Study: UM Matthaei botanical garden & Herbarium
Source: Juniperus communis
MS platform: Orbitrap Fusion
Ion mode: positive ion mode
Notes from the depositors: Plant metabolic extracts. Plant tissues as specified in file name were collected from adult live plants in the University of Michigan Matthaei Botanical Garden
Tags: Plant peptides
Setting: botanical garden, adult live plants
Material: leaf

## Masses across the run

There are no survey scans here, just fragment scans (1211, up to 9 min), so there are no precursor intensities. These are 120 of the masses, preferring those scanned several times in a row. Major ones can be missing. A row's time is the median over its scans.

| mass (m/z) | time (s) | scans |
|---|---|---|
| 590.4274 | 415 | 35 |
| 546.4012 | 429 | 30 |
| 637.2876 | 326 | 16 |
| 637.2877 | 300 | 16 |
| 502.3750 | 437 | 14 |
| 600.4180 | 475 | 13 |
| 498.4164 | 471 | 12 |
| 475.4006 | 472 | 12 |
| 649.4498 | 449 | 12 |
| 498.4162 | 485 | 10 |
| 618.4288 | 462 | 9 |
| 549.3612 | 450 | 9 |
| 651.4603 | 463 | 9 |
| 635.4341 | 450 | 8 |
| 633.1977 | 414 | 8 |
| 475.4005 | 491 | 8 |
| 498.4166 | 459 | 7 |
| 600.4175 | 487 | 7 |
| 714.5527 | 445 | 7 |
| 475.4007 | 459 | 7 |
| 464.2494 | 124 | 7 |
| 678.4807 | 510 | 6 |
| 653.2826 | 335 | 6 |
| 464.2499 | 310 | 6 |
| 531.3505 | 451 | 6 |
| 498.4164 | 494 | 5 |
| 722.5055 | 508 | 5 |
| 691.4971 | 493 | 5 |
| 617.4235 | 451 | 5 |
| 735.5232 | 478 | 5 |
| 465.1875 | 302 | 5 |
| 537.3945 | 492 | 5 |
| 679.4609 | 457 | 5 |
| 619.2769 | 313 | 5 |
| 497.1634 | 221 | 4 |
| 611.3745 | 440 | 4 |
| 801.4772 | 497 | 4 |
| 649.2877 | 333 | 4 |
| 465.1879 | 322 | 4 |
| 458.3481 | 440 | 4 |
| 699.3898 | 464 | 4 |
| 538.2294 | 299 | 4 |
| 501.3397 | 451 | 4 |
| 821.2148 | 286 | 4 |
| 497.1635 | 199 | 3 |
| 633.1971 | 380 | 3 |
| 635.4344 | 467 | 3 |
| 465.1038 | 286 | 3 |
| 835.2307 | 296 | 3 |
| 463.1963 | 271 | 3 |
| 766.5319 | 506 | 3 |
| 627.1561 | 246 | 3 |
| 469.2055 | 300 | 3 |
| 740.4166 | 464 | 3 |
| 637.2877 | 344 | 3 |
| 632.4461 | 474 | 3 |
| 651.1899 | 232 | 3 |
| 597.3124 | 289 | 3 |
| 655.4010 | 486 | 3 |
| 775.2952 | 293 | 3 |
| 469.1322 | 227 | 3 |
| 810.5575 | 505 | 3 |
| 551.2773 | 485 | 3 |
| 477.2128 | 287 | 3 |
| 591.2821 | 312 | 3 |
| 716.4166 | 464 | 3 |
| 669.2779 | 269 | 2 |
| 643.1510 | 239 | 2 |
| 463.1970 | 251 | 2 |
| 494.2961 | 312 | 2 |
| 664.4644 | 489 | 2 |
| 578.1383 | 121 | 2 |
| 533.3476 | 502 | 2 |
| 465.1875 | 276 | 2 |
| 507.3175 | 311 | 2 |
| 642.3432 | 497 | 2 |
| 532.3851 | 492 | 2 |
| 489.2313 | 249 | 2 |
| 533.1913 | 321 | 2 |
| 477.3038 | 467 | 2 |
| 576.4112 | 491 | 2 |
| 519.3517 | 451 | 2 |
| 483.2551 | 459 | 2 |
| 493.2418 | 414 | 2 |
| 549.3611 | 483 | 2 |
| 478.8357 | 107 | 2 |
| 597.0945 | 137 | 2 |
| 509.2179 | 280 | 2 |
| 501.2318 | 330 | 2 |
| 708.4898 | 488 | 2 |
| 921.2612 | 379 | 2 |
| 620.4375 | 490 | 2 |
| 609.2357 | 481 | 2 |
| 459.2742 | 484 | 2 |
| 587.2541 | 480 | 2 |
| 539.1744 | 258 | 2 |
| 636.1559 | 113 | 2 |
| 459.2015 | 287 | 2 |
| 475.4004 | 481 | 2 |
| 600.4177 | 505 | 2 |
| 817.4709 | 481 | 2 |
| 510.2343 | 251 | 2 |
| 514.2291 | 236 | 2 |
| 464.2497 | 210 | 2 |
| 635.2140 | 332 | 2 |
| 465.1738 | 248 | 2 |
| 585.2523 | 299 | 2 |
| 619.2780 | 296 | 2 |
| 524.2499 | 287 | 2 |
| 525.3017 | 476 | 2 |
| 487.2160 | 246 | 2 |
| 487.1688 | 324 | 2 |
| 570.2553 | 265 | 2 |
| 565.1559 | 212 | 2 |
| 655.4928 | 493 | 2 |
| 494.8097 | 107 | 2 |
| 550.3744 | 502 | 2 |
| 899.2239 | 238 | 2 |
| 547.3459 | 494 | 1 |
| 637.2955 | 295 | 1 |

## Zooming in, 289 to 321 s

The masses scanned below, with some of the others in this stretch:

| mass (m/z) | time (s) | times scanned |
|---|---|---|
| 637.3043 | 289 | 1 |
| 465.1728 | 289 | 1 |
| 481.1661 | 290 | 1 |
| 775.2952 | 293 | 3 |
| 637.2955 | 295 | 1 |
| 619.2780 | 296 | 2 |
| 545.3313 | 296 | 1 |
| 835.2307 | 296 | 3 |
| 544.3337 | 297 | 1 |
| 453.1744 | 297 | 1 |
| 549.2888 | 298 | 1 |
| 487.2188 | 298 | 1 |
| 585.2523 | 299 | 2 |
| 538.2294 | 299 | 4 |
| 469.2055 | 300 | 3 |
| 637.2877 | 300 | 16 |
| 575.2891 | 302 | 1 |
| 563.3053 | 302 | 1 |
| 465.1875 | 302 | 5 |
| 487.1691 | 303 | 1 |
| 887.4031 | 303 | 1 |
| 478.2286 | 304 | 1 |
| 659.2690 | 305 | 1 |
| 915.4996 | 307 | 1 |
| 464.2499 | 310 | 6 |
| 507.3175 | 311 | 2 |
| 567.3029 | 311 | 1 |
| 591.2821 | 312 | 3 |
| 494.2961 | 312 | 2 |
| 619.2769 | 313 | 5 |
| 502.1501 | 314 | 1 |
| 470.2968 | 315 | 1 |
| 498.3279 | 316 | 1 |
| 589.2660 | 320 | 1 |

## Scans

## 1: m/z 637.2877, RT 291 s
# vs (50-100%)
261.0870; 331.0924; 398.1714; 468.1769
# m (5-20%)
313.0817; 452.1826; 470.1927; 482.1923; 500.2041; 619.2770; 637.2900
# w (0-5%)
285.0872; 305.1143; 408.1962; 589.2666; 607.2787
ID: Best formula C36H39F3N2O5 as [M+H]+; not identified further.
Peak formulas, by exact mass: 637.2900 C36H40F3N2O5+ (precursor); 619.2770 C36H38F3N2O4+ (loss of H2O); 589.2666 C35H36F3N2O3+ (loss of CH4O2); 482.1923 C28H27F3NO3+ (loss of C8H13NO2); 468.1769 C27H25F3NO3+ (loss of C9H15NO2); 452.1826 C27H25F3NO2+ (loss of C9H15NO3)

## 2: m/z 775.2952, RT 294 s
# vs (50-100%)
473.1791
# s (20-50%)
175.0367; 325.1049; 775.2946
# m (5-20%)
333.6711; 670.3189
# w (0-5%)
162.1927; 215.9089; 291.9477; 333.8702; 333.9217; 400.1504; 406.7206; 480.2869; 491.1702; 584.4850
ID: Best ion formula, uncertain: C37H47N2O16+. This ion alone may not settle the call. Estimated probability 0.53.
Peak formulas, by exact mass: 775.2946 C37H47N2O16+ (precursor); 325.1049 C14H17N2O7+

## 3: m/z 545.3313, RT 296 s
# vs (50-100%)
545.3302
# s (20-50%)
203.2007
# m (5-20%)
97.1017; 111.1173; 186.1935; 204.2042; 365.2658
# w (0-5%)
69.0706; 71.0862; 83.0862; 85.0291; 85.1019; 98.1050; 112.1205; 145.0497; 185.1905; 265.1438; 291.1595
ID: By mass alone: 111.1173 C8H15+, 97.1017 C7H13+, 85.1019 C6H13+, 85.0291 C4H5O2+, 83.0862 C6H11+, 71.0862 C5H11+, 69.0706 C5H9+. No formula scored well. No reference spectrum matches.

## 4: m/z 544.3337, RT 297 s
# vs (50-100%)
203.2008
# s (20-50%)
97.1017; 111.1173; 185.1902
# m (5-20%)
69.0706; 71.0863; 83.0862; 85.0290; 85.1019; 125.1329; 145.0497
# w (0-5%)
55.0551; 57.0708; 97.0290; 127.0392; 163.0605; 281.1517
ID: Ion C24H50NO12+, likely [M+NH4]+ of C24H46O12; structure open. Estimated probability 0.98. Likely class: Fatty Acyls.
Peak formulas, by exact mass: 203.2008 C12H27O2+; 185.1902 C12H25O+; 145.0497 C6H9O4+; 127.0392 C6H7O3+; 125.1329 C9H17+; 111.1173 C8H15+; 97.1017 C7H13+; 85.1019 C6H13+; 85.0290 C4H5O2+; 83.0862 C6H11+; 71.0863 C5H11+; 69.0706 C5H9+

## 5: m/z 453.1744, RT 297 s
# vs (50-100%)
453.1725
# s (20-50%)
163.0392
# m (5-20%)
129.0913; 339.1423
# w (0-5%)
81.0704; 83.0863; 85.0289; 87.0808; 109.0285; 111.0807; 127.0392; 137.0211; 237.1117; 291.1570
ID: By mass alone: 129.0913 C7H13O2+, 111.0807 C7H11O+, 83.0863 C6H11+. Ranked ion formulas (unconfirmed): C20H30NaO10+, score 0.23. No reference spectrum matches.

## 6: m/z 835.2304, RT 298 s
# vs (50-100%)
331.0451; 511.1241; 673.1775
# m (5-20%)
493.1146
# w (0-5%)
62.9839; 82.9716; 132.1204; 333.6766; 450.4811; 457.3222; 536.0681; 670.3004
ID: Best ion formula, uncertain: C38H43O21+. This ion alone may not settle the call. Estimated probability 0.58.
Peak formulas, by exact mass: 673.1775 C32H33O16+ (loss of C6H10O5); 511.1241 C26H23O11+; 493.1146 C26H21O10+; 331.0451 C16H11O8+

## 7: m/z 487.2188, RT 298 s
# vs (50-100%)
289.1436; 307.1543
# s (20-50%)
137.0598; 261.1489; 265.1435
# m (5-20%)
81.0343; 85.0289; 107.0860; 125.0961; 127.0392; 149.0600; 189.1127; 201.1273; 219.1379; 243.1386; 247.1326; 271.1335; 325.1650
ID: Best ion formula, uncertain: C23H35O11+. Estimated probability 0.64.
Peak formulas, by exact mass: 325.1650 C17H25O6+ (loss of C6H10O5); 307.1543 C17H23O5+ (loss of C6H12O6); 289.1436 C17H21O4+ (loss of C6H14O7); 265.1435 C15H21O4+; 261.1489 C16H21O3+; 247.1326 C15H19O3+; 243.1386 C16H19O2+; 219.1379 C14H19O2+; 201.1273 C14H17O+; 189.1127 C9H17O4+; 149.0600 C9H9O2+; 137.0598 C8H9O2+; 127.0392 C6H7O3+; 125.0961 C8H13O+; 107.0860 C8H11+; 85.0289 C4H5O2+; 81.0343 C5H5O+

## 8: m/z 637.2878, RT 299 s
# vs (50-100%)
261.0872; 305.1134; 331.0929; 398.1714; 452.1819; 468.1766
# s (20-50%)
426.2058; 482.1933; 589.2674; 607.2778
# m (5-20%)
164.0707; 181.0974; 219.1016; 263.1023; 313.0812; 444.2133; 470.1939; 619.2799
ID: Formula only (level 4): C36H39F3N2O5, [M+H]+.
Peak formulas, by exact mass: 619.2799 C36H38F3N2O4+ (loss of H2O); 607.2778 C35H38F3N2O4+ (loss of CH2O); 589.2674 C35H36F3N2O3+ (loss of CH4O2); 482.1933 C28H27F3NO3+ (loss of C8H13NO2); 468.1766 C27H25F3NO3+ (loss of C9H15NO2); 452.1819 C27H25F3NO2+ (loss of C9H15NO3); 263.1023 C13H15N2O4+; 219.1016 C13H15O3+; 181.0974 C9H13N2O2+; 164.0707 C9H10NO2+

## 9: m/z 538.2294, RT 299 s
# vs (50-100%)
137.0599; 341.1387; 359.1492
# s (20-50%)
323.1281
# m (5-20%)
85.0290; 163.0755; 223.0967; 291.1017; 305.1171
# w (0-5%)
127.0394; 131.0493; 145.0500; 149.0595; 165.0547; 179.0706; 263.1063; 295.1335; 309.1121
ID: Tentatively Matairesinoside, COc1cc(CC2COC(=O)C2Cc2ccc(OC3OC(CO)C(O)C(O)C3O)c(OC)c2)ccc1O or a related isomer (C26H32O11, [M+NH4]+). Estimated probability 0.53. Likely class: Lignan glycosides.
Peak formulas, by exact mass: 359.1492 C20H23O6+ (loss of C6H13NO5); 341.1387 C20H21O5+ (loss of C6H15NO6); 291.1017 C19H15O3+; 223.0967 C12H15O4+; 163.0755 C10H11O2+; 137.0599 C8H9O2+; 85.0290 C4H5O2+

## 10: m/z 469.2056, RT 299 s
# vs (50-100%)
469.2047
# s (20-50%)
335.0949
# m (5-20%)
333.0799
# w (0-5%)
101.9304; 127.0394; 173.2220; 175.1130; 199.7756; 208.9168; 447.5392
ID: Best ion formula, uncertain: C21H34NaO10+. Estimated probability 0.74.
Peak formulas, by exact mass: 469.2047 C21H34NaO10+ (precursor); 335.0949 C11H20NaO10+ (loss of C10H14); 333.0799 C11H18NaO10+ (loss of C10H16); 127.0394 C6H7O3+

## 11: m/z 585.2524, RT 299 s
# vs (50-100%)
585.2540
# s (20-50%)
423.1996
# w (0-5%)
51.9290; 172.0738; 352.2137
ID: Best ion formula, uncertain: C26H42NaO13+. A better scan would help confirm this. Estimated probability 0.72.
Peak formulas, by exact mass: 585.2540 C26H42NaO13+ (precursor); 423.1996 C20H32NaO8+ (loss of C6H10O5)

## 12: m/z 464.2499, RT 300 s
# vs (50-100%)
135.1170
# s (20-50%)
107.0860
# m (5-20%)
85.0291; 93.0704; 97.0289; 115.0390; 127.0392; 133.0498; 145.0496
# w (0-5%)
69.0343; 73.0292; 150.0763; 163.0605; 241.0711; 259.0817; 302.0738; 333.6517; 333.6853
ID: Tentative: [(1S,5R)-6,6-Dimethylbicyclo[3.1.1]hept-2-en-2-yl]methyl 6-O-alpha-L-arabinopyranosyl-beta-D-glucopyranoside (C21H34O10, [M+NH4]+), C12CC(CC=C1COC1OC(COC3OCC(O)C(O)C3O)C(O)C(O)C1O)C2(C)C, or a close isomer. Could also be CC1(C)C2CC=C(COC3OC(COC4OCC(O)(CO)C4O)C(O)C(O)C3O)C1C2. Belongs to Prenol lipids.
Peak formulas, by exact mass: 259.0817 C11H15O7+; 241.0711 C11H13O6+; 163.0605 C6H11O5+; 150.0763 C5H12NO4+; 145.0496 C6H9O4+; 135.1170 C10H15+; 133.0498 C5H9O4+; 127.0392 C6H7O3+; 115.0390 C5H7O3+; 107.0860 C8H11+; 97.0289 C5H5O2+; 93.0704 C7H9+; 85.0291 C4H5O2+; 73.0292 C3H5O2+; 69.0343 C4H5O+

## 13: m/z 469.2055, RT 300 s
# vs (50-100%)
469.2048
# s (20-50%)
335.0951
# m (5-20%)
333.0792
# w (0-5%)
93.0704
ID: Ion C21H34NaO10+, likely [M+Na]+ of C21H34O10; structure open. Estimated probability 0.98. Likely class: Prenol lipids.
Peak formulas, by exact mass: 469.2048 C21H34NaO10+ (precursor); 335.0951 C11H20NaO10+ (loss of C10H14); 333.0792 C11H18NaO10+ (loss of C10H16)
Structure candidates for C21H34O10 [M+Na]+, most likely first: CC1(C)C2CC=C(COC3OC(COC4OC(CO)C(O)C4O)C(O)C(O)C3O)C1C2, p=0.06; CC1(C)C2C=C(COC3OC(COC4OCC(O)(CO)C4O)C(O)C(O)C3O)CC1C2, p=0.04; something else, p=0.90

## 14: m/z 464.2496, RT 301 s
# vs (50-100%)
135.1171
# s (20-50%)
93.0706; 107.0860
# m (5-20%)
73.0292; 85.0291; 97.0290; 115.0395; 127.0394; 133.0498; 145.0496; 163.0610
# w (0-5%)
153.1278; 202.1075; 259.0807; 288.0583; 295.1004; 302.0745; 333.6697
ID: CC1(C)C2CC=C(COC3OC(COC4OCC(O)(CO)C4O)C(O)C(O)C3O)C1C2 or a close isomer (C21H34O10, [M+NH4]+). Estimated probability 0.94. Likely class: Prenol lipids.
Peak formulas, by exact mass: 163.0610 C6H11O5+; 145.0496 C6H9O4+; 135.1171 C10H15+; 133.0498 C5H9O4+; 127.0394 C6H7O3+; 115.0395 C5H7O3+; 107.0860 C8H11+; 97.0290 C5H5O2+; 93.0706 C7H9+; 85.0291 C4H5O2+; 73.0292 C3H5O2+
Structure candidates for C21H34O10 [M+NH4]+, most likely first: CC1(C)C2CC=C(COC3OC(COC4OC(CO)C(O)C4O)C(O)C(O)C3O)C1C2, p=0.09; CC1(C)C2CC=C(COC3OC(COC4OCC(O)(CO)C4O)C(O)C(O)C3O)C1C2, p=0.09; CC1(C)C2C=C(COC3OC(COC4OCC(O)(CO)C4O)C(O)C(O)C3O)CC1C2, p=0.08; CC1(C)C2CC=C(COC3OC(COC4OCC(O)C(O)C4O)C(O)C(O)C3O)C1C2, p=0.05; something else, p=0.69

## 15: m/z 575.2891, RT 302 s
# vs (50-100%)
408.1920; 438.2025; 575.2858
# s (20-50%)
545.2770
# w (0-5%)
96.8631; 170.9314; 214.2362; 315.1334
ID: Best ion formula, uncertain: C32H39N4O6+. Estimated probability 0.63.
Peak formulas, by exact mass: 575.2858 C32H39N4O6+ (precursor); 545.2770 C31H37N4O5+ (loss of CH2O); 438.2025 C24H28N3O5+ (loss of C8H11NO); 408.1920 C23H26N3O4+ (loss of C9H13NO2)

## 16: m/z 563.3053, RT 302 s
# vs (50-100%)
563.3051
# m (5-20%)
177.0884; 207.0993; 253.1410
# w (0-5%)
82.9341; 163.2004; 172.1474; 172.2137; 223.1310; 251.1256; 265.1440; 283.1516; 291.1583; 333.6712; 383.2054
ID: Ion formula C27H47O12+; adduct and structure open. A better scan would help confirm this.

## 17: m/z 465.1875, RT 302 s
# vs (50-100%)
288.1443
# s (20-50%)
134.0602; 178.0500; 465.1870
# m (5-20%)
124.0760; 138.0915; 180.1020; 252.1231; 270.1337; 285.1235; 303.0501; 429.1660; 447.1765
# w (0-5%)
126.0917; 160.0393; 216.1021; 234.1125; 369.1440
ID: Ion C22H29N2O9+, likely [M+H]+ of C22H28N2O9; structure open. A better scan would help confirm this. Estimated probability 0.73.
Peak formulas, by exact mass: 465.1870 C22H29N2O9+ (precursor); 447.1765 C22H27N2O8+ (loss of H2O); 429.1660 C22H25N2O7+ (loss of 2 H2O); 303.0501 C15H11O7+ (loss of C7H18N2O2); 288.1443 C13H22NO6+ (loss of C9H7NO3); 285.1235 C16H17N2O3+ (loss of C6H12O6); 270.1337 C13H20NO5+ (loss of C9H9NO4); 252.1231 C13H18NO4+; 180.1020 C10H14NO2+; 178.0500 C9H8NO3+; 138.0915 C8H12NO+; 134.0602 C8H8NO+; 124.0760 C7H10NO+

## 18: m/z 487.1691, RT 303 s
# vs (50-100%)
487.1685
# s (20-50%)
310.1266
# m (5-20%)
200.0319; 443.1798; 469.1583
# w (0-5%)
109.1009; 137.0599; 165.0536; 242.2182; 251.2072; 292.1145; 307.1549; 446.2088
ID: Appears at about the same time as scan 17, and together they fit one molecule, C22H28N2O9, as [M+H]+ there and [M+Na]+ here. That would make the ion C22H28N2NaO9+.
Peak formulas, by exact mass: 487.1685 C22H28N2NaO9+ (precursor); 469.1583 C22H26N2NaO8+ (loss of H2O); 443.1798 C21H28N2NaO7+ (loss of CO2); 310.1266 C13H21NNaO6+ (loss of C9H7NO3); 292.1145 C13H19NNaO5+ (loss of C9H9NO4); 200.0319 C9H7NNaO3+

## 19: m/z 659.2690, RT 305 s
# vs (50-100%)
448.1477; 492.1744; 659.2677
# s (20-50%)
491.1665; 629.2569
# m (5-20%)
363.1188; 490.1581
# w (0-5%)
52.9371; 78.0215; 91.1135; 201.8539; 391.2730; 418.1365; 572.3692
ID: This mass peaks at the same time as that of scan 1, and together they fit one molecule, C36H39F3N2O5, as [M+H]+ there and [M+Na]+ here. Without that clue: Best ion formula, uncertain: C35H39N4O9+. A better scan would help confirm this.

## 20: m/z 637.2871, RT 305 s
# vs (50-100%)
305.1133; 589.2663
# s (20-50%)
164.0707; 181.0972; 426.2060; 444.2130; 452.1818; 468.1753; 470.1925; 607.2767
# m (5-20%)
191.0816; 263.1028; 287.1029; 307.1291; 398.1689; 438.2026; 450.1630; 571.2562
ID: Best ion formula, uncertain: C33H41N4O9+. A better scan would help confirm this. Estimated probability 0.77.
Peak formulas, by exact mass: 607.2767 C32H39N4O8+ (loss of CH2O); 589.2663 C32H37N4O7+ (loss of CH4O2); 571.2562 C32H35N4O6+; 470.1925 C24H28N3O7+ (loss of C9H13NO2); 468.1753 C24H26N3O7+ (loss of C9H15NO2); 452.1818 C24H26N3O6+ (loss of C9H15NO3); 450.1630 C21H26N2O9+•; 444.2130 C23H30N3O6+ (loss of C10H11NO3); 438.2026 C24H28N3O5+ (loss of C9H13NO4); 426.2060 C28H28NO3+; 307.1291 C15H19N2O5+; 305.1133 C15H17N2O5+; 287.1029 C15H15N2O4+; 263.1028 C13H15N2O4+; 191.0816 C10H11N2O2+; 181.0972 C9H13N2O2+; 164.0707 C9H10NO2+

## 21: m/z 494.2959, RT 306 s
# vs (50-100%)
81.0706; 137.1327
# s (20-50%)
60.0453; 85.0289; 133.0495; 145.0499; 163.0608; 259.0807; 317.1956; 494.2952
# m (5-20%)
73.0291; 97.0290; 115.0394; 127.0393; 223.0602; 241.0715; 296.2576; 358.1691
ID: Ion formula C23H44NO10+; adduct and structure open. Estimated probability 1.00.
Peak formulas, by exact mass: 494.2952 C23H44NO10+ (precursor); 317.1956 C16H29O6+ (loss of C7H15NO4); 296.2576 C18H34NO2+ (loss of C5H10O8); 259.0807 C11H15O7+; 241.0715 C11H13O6+; 223.0602 C11H11O5+; 163.0608 C6H11O5+; 145.0499 C6H9O4+; 137.1327 C10H17+; 133.0495 C5H9O4+; 127.0393 C6H7O3+; 115.0394 C5H7O3+; 97.0290 C5H5O2+; 85.0289 C4H5O2+; 81.0706 C6H9+; 73.0291 C3H5O2+

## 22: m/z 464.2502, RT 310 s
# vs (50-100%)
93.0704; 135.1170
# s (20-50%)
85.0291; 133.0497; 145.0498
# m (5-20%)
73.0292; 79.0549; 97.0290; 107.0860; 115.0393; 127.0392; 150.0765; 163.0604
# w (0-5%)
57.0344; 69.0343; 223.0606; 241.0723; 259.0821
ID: CC1(C)C2CC=C(COC3OC(COC4OCC(O)(CO)C4O)C(O)C(O)C3O)C1C2 or a close isomer (C21H34O10, [M+NH4]+). Estimated probability 0.94. Likely class: Prenol lipids.
Peak formulas, by exact mass: 259.0821 C11H15O7+; 163.0604 C6H11O5+; 150.0765 C5H12NO4+; 145.0498 C6H9O4+; 135.1170 C10H15+; 133.0497 C5H9O4+; 127.0392 C6H7O3+; 115.0393 C5H7O3+; 107.0860 C8H11+; 97.0290 C5H5O2+; 93.0704 C7H9+; 85.0291 C4H5O2+; 79.0549 C6H7+; 73.0292 C3H5O2+; 69.0343 C4H5O+; 57.0344 C3H5O+
Structure candidates for C21H34O10 [M+NH4]+, most likely first: CC1(C)C2CC=C(COC3OC(COC4OC(CO)C(O)C4O)C(O)C(O)C3O)C1C2, p=0.09; CC1(C)C2CC=C(COC3OC(COC4OCC(O)(CO)C4O)C(O)C(O)C3O)C1C2, p=0.09; CC1(C)C2C=C(COC3OC(COC4OCC(O)(CO)C4O)C(O)C(O)C3O)CC1C2, p=0.08; CC1(C)C2CC=C(COC3OC(COC4OCC(O)C(O)C4O)C(O)C(O)C3O)C1C2, p=0.05; something else, p=0.69

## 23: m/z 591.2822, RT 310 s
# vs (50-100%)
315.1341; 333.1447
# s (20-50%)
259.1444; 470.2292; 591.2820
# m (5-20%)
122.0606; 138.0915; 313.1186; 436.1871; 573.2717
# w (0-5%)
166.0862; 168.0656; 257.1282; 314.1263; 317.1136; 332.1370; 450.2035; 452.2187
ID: Ion C32H39N4O7+, likely [M+H]+ of C32H38N4O7; structure open. Estimated probability 0.94.
Peak formulas, by exact mass: 591.2820 C32H39N4O7+ (precursor); 573.2717 C32H37N4O6+ (loss of H2O); 470.2292 C25H32N3O6+ (loss of C7H7NO); 452.2187 C25H30N3O5+ (loss of C7H9NO2); 436.1871 C24H26N3O5+ (loss of C8H13NO2); 333.1447 C17H21N2O5+; 317.1136 C16H17N2O5+; 315.1341 C17H19N2O4+; 313.1186 C17H17N2O4+; 259.1444 C15H19N2O2+; 166.0862 C9H12NO2+; 138.0915 C8H12NO+; 122.0606 C7H8NO+

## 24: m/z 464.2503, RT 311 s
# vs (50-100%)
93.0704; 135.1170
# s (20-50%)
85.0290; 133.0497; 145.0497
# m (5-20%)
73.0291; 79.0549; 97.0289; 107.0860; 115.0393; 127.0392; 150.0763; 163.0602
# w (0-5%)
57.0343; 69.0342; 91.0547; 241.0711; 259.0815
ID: CC1(C)C2CC=C(COC3OC(COC4OCC(O)(CO)C4O)C(O)C(O)C3O)C1C2 or a close isomer (C21H34O10, [M+NH4]+). Estimated probability 0.94. Likely class: Prenol lipids.
Peak formulas, by exact mass: 163.0602 C6H11O5+; 150.0763 C5H12NO4+; 145.0497 C6H9O4+; 135.1170 C10H15+; 133.0497 C5H9O4+; 127.0392 C6H7O3+; 115.0393 C5H7O3+; 107.0860 C8H11+; 97.0289 C5H5O2+; 93.0704 C7H9+; 91.0547 C7H7+; 85.0290 C4H5O2+; 79.0549 C6H7+; 73.0291 C3H5O2+; 69.0342 C4H5O+
Structure candidates for C21H34O10 [M+NH4]+, most likely first: CC1(C)C2CC=C(COC3OC(COC4OC(CO)C(O)C4O)C(O)C(O)C3O)C1C2, p=0.09; CC1(C)C2CC=C(COC3OC(COC4OCC(O)(CO)C4O)C(O)C(O)C3O)C1C2, p=0.09; CC1(C)C2C=C(COC3OC(COC4OCC(O)(CO)C4O)C(O)C(O)C3O)CC1C2, p=0.08; CC1(C)C2CC=C(COC3OC(COC4OCC(O)C(O)C4O)C(O)C(O)C3O)C1C2, p=0.05; something else, p=0.69

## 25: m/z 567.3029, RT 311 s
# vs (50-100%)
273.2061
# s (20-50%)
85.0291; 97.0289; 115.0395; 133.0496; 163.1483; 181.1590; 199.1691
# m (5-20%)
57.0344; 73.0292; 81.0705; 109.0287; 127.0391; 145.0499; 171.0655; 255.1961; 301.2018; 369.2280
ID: By mass alone: 163.1483 C12H19+, 127.0391 C6H7O3+, 115.0395 C5H7O3+, 109.0287 C6H5O2+, 97.0289 C5H5O2+, 85.0291 C4H5O2+, 81.0705 C6H9+, 73.0292 C3H5O2+, 57.0344 C3H5O+. Ranked ion formulas (unconfirmed): C26H47O13+, score 0.48. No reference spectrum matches.

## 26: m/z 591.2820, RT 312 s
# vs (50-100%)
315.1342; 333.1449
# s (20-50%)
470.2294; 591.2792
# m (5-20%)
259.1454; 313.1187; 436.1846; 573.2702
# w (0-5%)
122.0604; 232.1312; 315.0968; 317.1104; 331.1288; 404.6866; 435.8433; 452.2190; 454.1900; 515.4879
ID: Ion C32H39N4O7+, likely [M+H]+ of C32H38N4O7; structure open. Estimated probability 0.93.
Peak formulas, by exact mass: 591.2792 C32H39N4O7+ (precursor); 573.2702 C32H37N4O6+ (loss of H2O); 470.2294 C25H32N3O6+ (loss of C7H7NO); 333.1449 C17H21N2O5+; 317.1104 C11H17N4O7+; 315.1342 C17H19N2O4+; 315.0968 C16H15N2O5+; 313.1187 C17H17N2O4+; 259.1454 C15H19N2O2+; 122.0604 C7H8NO+

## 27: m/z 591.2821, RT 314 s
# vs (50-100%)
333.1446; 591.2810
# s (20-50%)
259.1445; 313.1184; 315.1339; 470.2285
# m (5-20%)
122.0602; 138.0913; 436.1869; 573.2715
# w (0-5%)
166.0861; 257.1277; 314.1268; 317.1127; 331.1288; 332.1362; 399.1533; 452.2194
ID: Ion C32H39N4O7+, likely [M+H]+ of C32H38N4O7; structure open. Estimated probability 0.94.
Peak formulas, by exact mass: 591.2810 C32H39N4O7+ (precursor); 573.2715 C32H37N4O6+ (loss of H2O); 470.2285 C25H32N3O6+ (loss of C7H7NO); 452.2194 C25H30N3O5+ (loss of C7H9NO2); 436.1869 C24H26N3O5+ (loss of C8H13NO2); 333.1446 C17H21N2O5+; 315.1339 C17H19N2O4+; 313.1184 C17H17N2O4+; 259.1445 C15H19N2O2+; 166.0861 C9H12NO2+; 138.0913 C8H12NO+; 122.0602 C7H8NO+

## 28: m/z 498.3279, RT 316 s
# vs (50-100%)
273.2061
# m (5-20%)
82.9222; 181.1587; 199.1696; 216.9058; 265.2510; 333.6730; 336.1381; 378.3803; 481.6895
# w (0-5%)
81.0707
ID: Ranked ion formulas (unconfirmed): C23H48NO10+, score 0.39. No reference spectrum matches.

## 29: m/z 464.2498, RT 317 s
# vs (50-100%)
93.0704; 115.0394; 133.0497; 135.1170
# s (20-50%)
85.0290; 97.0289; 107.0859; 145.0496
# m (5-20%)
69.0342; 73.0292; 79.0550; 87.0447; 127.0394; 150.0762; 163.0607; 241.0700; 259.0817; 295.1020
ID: C21H34O10, [M+NH4]+, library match (level 2). SMILES C1(O)C(O)C(COC2OCC(O)(CO)C2O)OC(OCC2=CCC3CC2C3(C)C)C1O The isomer [(1S,5R)-6,6-Dimethylbicyclo[3.1.1]hept-2-en-2-yl]methyl 6-O-alpha-L-arabinopyranosyl-beta-D-glucopyranoside (CC1(C)C2CC=C(COC3OC(COC4OCC(O)C(O)C4O)C(O)C(O)C3O)C1C2) fits about as well. Compound class: Lipids and lipid-like molecules / Prenol lipids.
Peak formulas, by exact mass: 295.1020 C11H19O9+ (loss of C10H19NO); 259.0817 C11H15O7+; 241.0700 C11H13O6+; 163.0607 C6H11O5+; 150.0762 C5H12NO4+; 145.0496 C6H9O4+; 135.1170 C10H15+; 133.0497 C5H9O4+; 127.0394 C6H7O3+; 115.0394 C5H7O3+; 107.0859 C8H11+; 97.0289 C5H5O2+; 93.0704 C7H9+; 87.0447 C4H7O2+; 85.0290 C4H5O2+; 79.0550 C6H7+; 69.0342 C4H5O+

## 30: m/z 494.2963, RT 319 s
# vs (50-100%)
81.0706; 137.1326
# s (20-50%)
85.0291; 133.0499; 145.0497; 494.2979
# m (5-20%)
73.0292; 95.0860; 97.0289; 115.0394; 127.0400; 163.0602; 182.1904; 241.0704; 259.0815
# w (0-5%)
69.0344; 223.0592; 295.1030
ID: Ion C23H44NO10+, likely [M+NH4]+ of C23H40O10; structure open. Estimated probability 0.93.
Peak formulas, by exact mass: 494.2979 C23H44NO10+ (precursor); 295.1030 C11H19O9+ (loss of C12H25NO); 259.0815 C11H15O7+; 241.0704 C11H13O6+; 223.0592 C11H11O5+; 182.1904 C12H24N+; 163.0602 C6H11O5+; 145.0497 C6H9O4+; 137.1326 C10H17+; 133.0499 C5H9O4+; 127.0400 C6H7O3+; 115.0394 C5H7O3+; 97.0289 C5H5O2+; 95.0860 C7H11+; 85.0291 C4H5O2+; 81.0706 C6H9+; 73.0292 C3H5O2+

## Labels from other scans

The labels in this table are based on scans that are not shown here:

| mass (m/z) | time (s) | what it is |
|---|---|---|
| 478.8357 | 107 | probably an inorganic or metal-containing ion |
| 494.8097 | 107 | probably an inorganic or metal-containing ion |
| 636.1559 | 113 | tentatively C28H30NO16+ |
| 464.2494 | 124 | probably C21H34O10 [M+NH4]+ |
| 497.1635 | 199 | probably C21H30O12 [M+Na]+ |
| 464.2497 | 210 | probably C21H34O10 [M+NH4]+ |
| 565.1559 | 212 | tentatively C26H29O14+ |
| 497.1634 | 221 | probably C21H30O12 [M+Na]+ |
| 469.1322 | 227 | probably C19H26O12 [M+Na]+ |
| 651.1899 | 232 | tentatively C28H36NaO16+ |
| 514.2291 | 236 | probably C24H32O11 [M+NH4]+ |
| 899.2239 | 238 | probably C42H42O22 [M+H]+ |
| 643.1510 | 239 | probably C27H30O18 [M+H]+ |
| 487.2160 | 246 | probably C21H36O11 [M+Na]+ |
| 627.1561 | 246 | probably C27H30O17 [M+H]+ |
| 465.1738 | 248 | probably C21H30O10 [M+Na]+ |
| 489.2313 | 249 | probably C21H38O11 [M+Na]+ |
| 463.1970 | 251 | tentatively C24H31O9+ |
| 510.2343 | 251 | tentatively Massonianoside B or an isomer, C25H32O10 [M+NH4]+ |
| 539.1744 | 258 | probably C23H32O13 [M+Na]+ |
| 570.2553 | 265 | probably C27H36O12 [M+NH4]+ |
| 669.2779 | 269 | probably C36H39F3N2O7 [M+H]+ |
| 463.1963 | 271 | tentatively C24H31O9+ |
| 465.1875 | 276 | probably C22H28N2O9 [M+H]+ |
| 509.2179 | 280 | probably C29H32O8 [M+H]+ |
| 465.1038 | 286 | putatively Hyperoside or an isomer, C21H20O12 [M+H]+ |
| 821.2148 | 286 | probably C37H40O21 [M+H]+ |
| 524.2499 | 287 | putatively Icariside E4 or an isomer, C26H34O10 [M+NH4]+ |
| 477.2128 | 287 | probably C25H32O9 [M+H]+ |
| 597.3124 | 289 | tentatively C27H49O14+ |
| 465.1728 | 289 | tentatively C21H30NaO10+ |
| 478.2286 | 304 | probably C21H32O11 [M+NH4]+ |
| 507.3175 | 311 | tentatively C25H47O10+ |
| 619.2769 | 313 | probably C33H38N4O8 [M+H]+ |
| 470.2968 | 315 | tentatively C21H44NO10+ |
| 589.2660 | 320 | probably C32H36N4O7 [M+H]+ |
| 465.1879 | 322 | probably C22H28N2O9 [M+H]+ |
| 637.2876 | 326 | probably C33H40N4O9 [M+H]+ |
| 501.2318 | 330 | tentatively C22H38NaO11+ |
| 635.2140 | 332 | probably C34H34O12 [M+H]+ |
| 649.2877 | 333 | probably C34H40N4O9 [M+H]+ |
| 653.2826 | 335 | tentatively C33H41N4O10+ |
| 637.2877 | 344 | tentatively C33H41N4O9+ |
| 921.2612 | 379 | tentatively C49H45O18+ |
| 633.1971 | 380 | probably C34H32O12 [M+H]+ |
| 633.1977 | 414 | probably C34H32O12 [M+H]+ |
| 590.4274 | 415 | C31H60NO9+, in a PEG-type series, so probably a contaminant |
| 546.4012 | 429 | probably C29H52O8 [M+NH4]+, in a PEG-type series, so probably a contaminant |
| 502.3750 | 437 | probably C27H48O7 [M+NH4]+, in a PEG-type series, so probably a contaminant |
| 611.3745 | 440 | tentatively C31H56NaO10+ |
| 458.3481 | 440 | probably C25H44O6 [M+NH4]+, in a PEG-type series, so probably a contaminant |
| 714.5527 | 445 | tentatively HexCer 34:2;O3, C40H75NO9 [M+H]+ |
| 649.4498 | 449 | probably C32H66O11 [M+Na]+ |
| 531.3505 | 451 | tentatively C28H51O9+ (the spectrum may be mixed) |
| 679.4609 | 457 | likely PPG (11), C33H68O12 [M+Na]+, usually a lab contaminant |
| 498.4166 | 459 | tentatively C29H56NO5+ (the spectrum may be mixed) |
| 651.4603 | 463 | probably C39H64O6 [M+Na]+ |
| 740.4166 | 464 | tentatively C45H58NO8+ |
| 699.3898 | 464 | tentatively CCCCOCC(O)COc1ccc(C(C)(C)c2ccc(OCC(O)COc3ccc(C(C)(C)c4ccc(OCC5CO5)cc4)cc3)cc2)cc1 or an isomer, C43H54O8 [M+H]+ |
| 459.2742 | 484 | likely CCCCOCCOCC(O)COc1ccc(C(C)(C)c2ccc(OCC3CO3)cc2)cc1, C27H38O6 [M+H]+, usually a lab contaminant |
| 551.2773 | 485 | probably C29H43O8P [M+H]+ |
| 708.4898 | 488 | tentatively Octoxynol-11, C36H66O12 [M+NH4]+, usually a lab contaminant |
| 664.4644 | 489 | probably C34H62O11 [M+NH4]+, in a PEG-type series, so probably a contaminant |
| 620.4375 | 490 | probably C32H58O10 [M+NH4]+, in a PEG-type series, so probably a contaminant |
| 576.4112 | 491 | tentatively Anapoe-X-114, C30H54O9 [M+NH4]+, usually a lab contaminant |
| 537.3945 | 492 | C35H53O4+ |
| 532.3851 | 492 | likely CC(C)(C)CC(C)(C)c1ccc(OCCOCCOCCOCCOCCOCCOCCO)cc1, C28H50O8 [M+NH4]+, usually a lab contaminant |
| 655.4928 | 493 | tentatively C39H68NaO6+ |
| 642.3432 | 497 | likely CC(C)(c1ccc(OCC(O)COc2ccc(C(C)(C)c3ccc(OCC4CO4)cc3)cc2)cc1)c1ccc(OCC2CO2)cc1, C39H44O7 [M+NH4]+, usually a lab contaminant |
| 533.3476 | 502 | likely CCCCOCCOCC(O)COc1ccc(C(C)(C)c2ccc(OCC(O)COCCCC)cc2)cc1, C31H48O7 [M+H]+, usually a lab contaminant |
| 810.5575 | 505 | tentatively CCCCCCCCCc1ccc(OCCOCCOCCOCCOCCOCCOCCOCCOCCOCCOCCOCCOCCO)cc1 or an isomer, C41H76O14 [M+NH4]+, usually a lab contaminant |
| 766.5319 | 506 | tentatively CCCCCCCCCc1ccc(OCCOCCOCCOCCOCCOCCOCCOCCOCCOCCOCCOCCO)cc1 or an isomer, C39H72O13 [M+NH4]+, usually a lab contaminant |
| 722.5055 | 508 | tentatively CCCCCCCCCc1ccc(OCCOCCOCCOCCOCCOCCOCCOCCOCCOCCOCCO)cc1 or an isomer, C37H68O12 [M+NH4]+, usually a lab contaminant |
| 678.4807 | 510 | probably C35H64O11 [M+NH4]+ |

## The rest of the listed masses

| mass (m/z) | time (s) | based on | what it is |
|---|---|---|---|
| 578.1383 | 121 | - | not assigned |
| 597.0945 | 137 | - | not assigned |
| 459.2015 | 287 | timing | probably [M+H-H2O]+ of the molecule that gives 477.2128 (C25H32O9) |
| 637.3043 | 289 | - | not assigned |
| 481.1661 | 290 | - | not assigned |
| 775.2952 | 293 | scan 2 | tentatively C37H47N2O16+ |
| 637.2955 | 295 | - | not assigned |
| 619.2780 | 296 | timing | probably [M+H-H2O]+ of the molecule that gives 637.2877 (C36H39F3N2O5) |
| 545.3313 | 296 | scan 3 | not assigned |
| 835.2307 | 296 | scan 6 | tentatively C38H43O21+ |
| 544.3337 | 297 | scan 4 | probably C24H46O12 [M+NH4]+ |
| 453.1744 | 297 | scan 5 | not assigned |
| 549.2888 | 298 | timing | probably [M+Na]+ of the molecule that gives 544.3337 (C24H46O12) |
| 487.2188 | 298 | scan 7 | tentatively C23H35O11+ |
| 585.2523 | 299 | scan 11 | tentatively C26H42NaO13+ |
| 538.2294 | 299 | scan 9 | tentatively Matairesinoside or an isomer, C26H32O11 [M+NH4]+ |
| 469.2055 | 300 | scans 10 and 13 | probably C21H34O10 [M+Na]+ |
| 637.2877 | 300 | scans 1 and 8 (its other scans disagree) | probably C36H39F3N2O5 [M+H]+ |
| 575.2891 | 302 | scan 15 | tentatively C32H39N4O6+ |
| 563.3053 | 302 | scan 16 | probably C27H47O12+ |
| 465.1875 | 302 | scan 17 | probably C22H28N2O9 [M+H]+ |
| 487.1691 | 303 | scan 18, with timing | probably [M+Na]+ of the molecule that gives 465.1875 (C22H28N2O9) |
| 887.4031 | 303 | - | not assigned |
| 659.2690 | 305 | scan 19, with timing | tentatively C35H39N4O9+, though it may just be [M+Na]+ of the molecule that gives 637.2877 (C36H39F3N2O5) |
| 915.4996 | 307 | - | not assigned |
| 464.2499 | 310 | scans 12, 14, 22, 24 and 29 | CC1(C)C2CC=C(COC3OC(COC4OCC(O)(CO)C4O)C(O)C(O)C3O)C1C2 or an isomer, C21H34O10 [M+NH4]+ |
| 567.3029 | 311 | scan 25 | not assigned |
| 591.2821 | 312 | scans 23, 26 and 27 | probably C32H38N4O7 [M+H]+ |
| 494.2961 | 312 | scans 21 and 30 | probably C23H40O10 [M+NH4]+ |
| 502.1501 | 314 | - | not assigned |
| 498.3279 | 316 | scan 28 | not assigned |
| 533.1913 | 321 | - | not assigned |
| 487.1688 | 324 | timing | probably [M+Na]+ of the molecule that gives 465.1879 (C22H28N2O9) |
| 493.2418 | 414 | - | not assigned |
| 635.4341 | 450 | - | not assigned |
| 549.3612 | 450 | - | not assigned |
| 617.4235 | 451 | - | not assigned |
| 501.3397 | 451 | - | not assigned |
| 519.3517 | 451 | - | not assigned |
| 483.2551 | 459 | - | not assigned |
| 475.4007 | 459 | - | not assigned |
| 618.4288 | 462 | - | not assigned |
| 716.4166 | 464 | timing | probably [M+NH4]+ of the molecule that gives 699.3898 (C43H54O8) |
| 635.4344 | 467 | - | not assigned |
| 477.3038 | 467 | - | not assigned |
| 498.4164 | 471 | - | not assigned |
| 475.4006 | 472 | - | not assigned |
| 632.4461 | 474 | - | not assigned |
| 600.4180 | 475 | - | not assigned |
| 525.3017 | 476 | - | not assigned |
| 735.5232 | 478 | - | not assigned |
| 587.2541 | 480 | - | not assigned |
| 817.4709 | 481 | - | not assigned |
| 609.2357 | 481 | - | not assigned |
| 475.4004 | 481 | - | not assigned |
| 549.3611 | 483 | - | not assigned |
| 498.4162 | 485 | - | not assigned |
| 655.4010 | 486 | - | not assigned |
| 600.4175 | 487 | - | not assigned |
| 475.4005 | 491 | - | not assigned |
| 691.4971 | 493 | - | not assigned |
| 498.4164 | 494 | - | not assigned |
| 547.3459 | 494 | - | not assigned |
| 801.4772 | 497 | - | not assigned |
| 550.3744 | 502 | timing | probably [M+NH4]+ of the molecule that gives 533.3476 (C31H48O7), usually a lab contaminant |
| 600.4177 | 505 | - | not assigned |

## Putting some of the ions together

- At 287 s, 2 masses probably come from one molecule, C25H32O9: 477.2128 [M+H]+ and 459.2015 [M+H-H2O]+.
- At 297 s, 2 masses probably come from one molecule, C24H46O12: 544.3337 [M+NH4]+ and 549.2888 [M+Na]+.
- At 300 s, 2 masses probably come from one molecule, C36H39F3N2O5: 637.2877 [M+H]+ and 619.2780 [M+H-H2O]+.
- At 302 s, 2 masses probably come from one molecule, C22H28N2O9: 465.1875 [M+H]+ and 487.1691 [M+Na]+.
- At 322 s, 2 masses probably come from one molecule, C22H28N2O9: 465.1879 [M+H]+ and 487.1688 [M+Na]+.
- At 464 s, 2 masses probably come from one molecule, tentatively CCCCOCC(O)COc1ccc(C(C)(C)c2ccc(OCC(O)COc3ccc(C(C)(C)c4ccc(OCC5CO5)cc4)cc3)cc2)cc1 or an isomer (C43H54O8): 699.3898 [M+H]+ and 716.4166 [M+NH4]+.
- At 502 s, 2 masses probably come from one molecule, likely CCCCOCCOCC(O)COc1ccc(C(C)(C)c2ccc(OCC(O)COCCCC)cc2)cc1 (C31H48O7), usually a lab contaminant: 533.3476 [M+H]+ and 550.3744 [M+NH4]+.